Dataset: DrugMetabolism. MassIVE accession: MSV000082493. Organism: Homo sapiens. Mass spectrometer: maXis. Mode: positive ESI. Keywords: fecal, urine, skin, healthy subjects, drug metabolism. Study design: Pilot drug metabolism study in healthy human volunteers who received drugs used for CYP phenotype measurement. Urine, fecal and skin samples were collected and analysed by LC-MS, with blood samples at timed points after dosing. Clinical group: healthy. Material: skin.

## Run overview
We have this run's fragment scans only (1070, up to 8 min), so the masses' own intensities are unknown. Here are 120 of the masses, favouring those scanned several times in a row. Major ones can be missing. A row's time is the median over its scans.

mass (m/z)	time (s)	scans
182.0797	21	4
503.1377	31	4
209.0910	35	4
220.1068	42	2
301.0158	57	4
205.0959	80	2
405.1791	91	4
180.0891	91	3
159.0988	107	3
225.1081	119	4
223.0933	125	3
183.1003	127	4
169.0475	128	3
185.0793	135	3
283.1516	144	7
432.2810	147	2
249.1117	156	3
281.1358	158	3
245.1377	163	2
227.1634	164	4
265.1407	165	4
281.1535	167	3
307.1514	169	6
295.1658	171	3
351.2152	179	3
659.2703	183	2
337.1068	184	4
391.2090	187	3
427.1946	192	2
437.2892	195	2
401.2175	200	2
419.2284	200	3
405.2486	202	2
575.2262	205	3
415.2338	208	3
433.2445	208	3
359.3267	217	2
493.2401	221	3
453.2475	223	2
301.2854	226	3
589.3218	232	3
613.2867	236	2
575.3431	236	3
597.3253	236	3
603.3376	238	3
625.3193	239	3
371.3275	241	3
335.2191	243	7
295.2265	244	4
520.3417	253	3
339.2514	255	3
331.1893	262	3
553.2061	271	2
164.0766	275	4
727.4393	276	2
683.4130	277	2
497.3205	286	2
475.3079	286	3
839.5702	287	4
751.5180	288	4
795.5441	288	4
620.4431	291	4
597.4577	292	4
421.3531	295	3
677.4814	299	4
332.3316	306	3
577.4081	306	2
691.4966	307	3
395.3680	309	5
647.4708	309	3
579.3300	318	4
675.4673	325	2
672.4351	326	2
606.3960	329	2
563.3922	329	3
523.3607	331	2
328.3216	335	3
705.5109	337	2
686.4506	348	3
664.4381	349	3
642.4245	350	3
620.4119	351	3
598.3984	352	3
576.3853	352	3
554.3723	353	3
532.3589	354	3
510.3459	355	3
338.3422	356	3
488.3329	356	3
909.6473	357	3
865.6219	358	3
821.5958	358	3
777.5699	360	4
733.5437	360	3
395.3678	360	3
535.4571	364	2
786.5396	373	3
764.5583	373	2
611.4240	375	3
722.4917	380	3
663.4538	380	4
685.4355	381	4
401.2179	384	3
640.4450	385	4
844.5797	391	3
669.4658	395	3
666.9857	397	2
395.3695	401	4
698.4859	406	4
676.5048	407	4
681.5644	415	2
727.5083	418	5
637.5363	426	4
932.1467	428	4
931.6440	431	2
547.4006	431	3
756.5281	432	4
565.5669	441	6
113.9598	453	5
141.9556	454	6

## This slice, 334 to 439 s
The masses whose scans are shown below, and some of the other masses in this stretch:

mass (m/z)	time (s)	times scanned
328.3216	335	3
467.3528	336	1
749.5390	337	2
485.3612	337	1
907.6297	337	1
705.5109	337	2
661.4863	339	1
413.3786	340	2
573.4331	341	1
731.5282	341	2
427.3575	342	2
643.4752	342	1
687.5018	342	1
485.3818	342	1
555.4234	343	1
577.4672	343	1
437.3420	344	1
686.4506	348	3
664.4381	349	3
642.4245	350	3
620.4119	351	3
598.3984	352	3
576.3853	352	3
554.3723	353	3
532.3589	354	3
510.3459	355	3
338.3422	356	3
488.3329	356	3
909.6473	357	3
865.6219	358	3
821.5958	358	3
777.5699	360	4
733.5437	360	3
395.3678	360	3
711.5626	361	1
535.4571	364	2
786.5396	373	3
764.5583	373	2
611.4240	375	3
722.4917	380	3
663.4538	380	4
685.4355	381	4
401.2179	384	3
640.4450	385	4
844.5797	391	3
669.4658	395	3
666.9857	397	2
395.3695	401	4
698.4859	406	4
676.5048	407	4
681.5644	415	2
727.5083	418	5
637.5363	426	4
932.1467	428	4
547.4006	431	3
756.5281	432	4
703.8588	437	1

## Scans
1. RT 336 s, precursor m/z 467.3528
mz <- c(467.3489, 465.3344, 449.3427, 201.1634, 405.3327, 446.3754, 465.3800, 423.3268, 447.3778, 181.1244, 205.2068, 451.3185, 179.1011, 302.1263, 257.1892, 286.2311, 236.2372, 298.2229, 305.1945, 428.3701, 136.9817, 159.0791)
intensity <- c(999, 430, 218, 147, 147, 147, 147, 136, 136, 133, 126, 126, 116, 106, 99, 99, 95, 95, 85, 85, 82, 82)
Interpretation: Best ion formula, uncertain: C29H48NaO3+. This ion alone may not settle the call.

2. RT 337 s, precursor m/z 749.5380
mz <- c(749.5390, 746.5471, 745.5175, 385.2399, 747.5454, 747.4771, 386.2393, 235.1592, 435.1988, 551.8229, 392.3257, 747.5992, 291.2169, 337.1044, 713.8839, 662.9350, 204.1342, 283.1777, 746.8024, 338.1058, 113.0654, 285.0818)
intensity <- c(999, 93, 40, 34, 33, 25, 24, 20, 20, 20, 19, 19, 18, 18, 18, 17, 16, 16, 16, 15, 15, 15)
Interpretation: Ion formula C38H78NaO12+; adduct and structure open. This ion alone may not settle the call.

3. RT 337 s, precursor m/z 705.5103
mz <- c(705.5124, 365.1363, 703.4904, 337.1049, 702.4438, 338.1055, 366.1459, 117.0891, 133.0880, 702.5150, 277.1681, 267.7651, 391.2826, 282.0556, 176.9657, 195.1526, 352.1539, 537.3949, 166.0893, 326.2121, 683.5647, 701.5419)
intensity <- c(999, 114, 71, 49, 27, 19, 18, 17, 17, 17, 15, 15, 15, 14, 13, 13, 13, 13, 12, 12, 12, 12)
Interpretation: Best ion formula, uncertain: C36H74NaO11+. This ion alone may not settle the call.

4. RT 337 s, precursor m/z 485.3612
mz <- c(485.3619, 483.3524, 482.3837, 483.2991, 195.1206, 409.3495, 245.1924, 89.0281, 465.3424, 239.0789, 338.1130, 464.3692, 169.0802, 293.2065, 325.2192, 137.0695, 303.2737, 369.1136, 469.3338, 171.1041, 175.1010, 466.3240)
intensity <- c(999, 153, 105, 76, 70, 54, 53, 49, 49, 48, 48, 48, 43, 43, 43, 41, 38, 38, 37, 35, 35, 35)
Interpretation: Best ion formula, uncertain: C29H50NaO4+. This ion alone may not settle the call.

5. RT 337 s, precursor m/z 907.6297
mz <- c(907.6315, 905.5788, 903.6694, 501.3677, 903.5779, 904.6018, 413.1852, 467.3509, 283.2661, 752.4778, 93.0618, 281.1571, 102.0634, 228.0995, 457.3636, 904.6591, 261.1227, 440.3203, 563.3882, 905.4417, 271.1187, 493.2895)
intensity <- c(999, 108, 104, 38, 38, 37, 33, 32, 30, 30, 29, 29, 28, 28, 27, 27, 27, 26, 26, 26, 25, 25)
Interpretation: Best ion formula, uncertain: C46H92NaO15+. This ion alone may not settle the call.

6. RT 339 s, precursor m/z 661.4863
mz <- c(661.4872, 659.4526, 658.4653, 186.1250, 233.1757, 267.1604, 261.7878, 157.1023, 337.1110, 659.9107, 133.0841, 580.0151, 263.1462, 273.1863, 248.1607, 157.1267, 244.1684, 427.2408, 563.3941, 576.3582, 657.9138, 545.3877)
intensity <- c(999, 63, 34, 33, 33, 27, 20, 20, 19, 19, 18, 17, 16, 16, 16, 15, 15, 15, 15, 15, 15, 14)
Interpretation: Best ion formula, uncertain: C34H70NaO10+. This ion alone may not settle the call.

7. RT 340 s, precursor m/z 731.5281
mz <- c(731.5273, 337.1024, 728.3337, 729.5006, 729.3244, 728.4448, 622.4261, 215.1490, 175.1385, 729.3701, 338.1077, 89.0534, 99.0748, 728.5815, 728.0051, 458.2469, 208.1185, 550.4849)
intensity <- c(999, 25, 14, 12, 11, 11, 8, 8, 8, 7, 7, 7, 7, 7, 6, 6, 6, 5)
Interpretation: Best ion formula, uncertain: C38H76NaO11+. This ion alone may not settle the call.

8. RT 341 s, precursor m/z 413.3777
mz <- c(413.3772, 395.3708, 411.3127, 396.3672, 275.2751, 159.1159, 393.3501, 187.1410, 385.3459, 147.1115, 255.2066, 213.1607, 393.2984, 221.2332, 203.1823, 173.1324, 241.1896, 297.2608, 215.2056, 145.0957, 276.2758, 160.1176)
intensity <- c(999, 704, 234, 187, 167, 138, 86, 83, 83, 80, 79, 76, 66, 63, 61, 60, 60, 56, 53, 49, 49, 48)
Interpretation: Best ion formula, uncertain: C29H49O+.

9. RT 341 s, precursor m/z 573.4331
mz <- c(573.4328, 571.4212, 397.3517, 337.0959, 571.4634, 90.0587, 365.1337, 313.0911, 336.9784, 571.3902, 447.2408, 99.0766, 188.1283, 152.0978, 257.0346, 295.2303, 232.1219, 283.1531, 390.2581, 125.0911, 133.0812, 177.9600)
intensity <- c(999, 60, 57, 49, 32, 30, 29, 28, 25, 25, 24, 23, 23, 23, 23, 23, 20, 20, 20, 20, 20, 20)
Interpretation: Ion formula C30H62NaO8+; adduct and structure open. This ion alone may not settle the call.

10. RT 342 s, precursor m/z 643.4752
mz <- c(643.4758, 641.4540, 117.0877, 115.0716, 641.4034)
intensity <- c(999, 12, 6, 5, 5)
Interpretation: Ion formula C36H67O9+; adduct and structure open. A better scan would help confirm this.

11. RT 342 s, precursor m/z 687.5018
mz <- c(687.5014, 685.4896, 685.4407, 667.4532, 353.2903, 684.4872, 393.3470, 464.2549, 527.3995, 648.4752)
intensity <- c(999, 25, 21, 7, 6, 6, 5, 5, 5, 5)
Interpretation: Best ion formula, uncertain: C36H72NaO10+. This ion alone may not settle the call.

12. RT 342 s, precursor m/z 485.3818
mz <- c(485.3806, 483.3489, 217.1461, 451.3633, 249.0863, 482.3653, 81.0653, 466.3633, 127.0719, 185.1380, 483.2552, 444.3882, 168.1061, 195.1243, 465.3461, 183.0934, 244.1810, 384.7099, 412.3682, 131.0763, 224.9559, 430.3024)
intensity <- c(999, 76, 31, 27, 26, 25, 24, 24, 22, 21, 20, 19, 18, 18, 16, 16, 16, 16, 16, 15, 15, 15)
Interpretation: Ion formula C26H54NaO6+; adduct and structure open. This ion alone may not settle the call.

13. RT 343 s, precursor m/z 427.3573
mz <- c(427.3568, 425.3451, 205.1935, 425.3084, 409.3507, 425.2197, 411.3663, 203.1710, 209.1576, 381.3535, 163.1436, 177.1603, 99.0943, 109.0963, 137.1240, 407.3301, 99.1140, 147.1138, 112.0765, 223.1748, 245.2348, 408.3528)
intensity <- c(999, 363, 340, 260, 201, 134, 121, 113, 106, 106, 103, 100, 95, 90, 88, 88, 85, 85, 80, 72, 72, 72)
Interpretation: Best ion formula, uncertain: C29H47O2+.

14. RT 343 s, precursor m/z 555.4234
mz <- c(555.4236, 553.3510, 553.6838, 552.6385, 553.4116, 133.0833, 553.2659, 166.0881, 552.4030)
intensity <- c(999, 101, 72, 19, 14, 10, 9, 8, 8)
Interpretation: Best ion formula, uncertain: C30H60NaO7+. This ion alone may not settle the call.

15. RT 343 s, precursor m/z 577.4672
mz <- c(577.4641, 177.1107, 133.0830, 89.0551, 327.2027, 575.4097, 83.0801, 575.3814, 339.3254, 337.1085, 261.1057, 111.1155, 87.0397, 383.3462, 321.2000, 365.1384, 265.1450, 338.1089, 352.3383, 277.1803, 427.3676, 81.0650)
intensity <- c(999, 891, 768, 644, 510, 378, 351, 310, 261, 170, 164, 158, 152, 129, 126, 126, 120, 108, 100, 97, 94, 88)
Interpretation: Best ion formula, uncertain: C32H65O8+. Some main peaks are unassigned, so the spectrum may be mixed.

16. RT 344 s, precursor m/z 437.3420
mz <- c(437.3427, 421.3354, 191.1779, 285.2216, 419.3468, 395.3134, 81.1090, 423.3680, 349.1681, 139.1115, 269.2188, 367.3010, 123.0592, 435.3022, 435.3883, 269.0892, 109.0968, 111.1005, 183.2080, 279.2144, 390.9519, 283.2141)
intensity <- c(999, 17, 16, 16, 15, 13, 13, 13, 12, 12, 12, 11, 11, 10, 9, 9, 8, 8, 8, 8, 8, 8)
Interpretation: Best ion formula, uncertain: C30H45O2+. A better scan would help confirm this.

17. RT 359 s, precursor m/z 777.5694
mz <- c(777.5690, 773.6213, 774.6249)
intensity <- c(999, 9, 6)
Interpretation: Ion formula C40H82NaO12+; adduct and structure open. This ion alone may not settle the call.

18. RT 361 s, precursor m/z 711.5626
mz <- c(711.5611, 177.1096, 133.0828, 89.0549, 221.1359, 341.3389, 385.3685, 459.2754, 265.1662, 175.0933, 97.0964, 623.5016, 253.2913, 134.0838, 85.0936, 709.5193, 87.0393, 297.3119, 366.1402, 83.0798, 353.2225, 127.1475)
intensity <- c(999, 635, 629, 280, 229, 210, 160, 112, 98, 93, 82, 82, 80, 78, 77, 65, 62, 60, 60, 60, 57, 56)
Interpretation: Ion C38H79O11+, likely [M+H]+ of C38H78O11; structure open. Confidence 0.79.
Assigned peaks: 711.5611: C38H79O11+ precursor; 623.5016: C34H71O9+; 459.2754: C20H43O11+; 385.3685: C24H49O3+; 341.3389: C22H45O2+; 297.3119: C20H41O+; 265.1662: C12H25O6+; 127.1475: C9H19+
Ranked candidates for C38H78O11 [M+H]+: CCCCCCCCCCCCCCCCCCOCCOCCOCCOCCOCCOCCOCCOCCOCCOCCO, p=0.44; something else, p=0.56

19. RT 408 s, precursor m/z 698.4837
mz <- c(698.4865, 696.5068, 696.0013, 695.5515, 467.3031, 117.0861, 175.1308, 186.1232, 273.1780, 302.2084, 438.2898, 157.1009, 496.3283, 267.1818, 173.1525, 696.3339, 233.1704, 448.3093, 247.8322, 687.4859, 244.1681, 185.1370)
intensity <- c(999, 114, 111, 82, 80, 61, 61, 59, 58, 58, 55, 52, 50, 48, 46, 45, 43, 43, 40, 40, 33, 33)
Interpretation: Low-mass fragments fit 157.1009 C12H13+.

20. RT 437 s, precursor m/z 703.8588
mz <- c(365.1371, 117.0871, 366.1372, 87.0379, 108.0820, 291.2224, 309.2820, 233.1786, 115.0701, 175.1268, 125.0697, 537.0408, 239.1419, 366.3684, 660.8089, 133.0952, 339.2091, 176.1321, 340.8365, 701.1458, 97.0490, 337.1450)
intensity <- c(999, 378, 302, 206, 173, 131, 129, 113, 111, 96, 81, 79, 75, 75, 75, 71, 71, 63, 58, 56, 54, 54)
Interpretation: Low-mass fragments fit 133.0952 C5H13N2O2+, 108.0820 C7H10N+, 97.0490 C3H5N4+.

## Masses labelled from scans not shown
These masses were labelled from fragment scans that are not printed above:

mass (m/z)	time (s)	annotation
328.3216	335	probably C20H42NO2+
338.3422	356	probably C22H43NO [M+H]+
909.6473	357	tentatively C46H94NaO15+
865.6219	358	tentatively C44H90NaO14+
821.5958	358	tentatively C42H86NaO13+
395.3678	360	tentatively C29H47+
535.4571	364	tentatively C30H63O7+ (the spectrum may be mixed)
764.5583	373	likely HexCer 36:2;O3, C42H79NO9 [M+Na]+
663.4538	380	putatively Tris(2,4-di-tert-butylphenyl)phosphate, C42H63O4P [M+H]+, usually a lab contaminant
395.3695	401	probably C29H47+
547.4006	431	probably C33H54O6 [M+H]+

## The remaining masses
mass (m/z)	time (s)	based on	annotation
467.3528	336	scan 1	tentatively C29H48NaO3+
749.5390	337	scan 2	probably C38H78NaO12+, in a PEG-type series, so probably a contaminant
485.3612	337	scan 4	tentatively C29H50NaO4+
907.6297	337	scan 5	tentatively C46H92NaO15+
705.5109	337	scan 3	tentatively C36H74NaO11+, in a PEG-type series, so probably a contaminant
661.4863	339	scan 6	tentatively C34H70NaO10+, in a PEG-type series, so probably a contaminant
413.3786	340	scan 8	tentatively C29H49O+
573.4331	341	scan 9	probably C30H62NaO8+
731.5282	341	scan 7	tentatively C38H76NaO11+
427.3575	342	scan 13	tentatively C29H47O2+
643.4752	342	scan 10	probably C36H67O9+
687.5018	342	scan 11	tentatively C36H72NaO10+
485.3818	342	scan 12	probably C26H54NaO6+
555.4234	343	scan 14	tentatively C30H60NaO7+
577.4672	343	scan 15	tentatively C32H65O8+ (the spectrum may be mixed)
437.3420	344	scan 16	tentatively C30H45O2+
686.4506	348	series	probably a PEG-type polymer or detergent, in a series 44.026 Da apart in neutral mass
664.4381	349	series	probably a PEG-type polymer or detergent, in a series 44.026 Da apart in neutral mass
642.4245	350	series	probably a PEG-type polymer or detergent, in a series 44.026 Da apart in neutral mass
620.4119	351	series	probably a PEG-type polymer or detergent, in a series 44.026 Da apart in neutral mass
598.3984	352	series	probably a PEG-type polymer or detergent, in a series 44.026 Da apart in neutral mass
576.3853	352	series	probably a PEG-type polymer or detergent, in a series 44.026 Da apart in neutral mass
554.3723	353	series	probably a PEG-type polymer or detergent, in a series 44.026 Da apart in neutral mass
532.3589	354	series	probably a PEG-type polymer or detergent, in a series 44.026 Da apart in neutral mass
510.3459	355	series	probably a PEG-type polymer or detergent, in a series 44.026 Da apart in neutral mass
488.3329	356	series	probably a PEG-type polymer or detergent, in a series 44.026 Da apart in neutral mass
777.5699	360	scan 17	probably C40H82NaO12+
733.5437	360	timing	probably [M+Na]+ of the molecule that gives 711.5626 (C38H78O11)
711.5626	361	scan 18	probably C38H78O11 [M+H]+
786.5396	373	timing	probably [M+2Na-H]+ of the molecule that gives 764.5583 (likely HexCer 36:2;O3)
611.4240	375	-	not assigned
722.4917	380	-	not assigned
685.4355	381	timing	probably [M+Na]+ of the molecule that gives 663.4538 (putatively Tris(2,4-di-tert-butylphenyl)phosphate), usually a lab contaminant
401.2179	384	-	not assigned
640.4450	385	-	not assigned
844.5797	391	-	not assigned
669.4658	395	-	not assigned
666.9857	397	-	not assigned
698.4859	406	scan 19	not assigned
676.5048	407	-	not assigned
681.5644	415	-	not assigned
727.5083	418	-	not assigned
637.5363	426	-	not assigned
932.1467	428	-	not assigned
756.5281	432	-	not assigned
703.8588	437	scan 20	not assigned

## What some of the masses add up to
- At 361 s, 2 masses probably come from one molecule, C38H78O11: 711.5626 [M+H]+ and 733.5437 [M+Na]+.
- At 373 s, 2 masses probably come from one molecule, likely HexCer 36:2;O3 (C42H79NO9): 764.5583 [M+Na]+ and 786.5396 [M+2Na-H]+.
- At 380 s, 2 masses probably come from one molecule, putatively Tris(2,4-di-tert-butylphenyl)phosphate (C42H63O4P), usually a lab contaminant: 663.4538 [M+H]+ and 685.4355 [M+Na]+.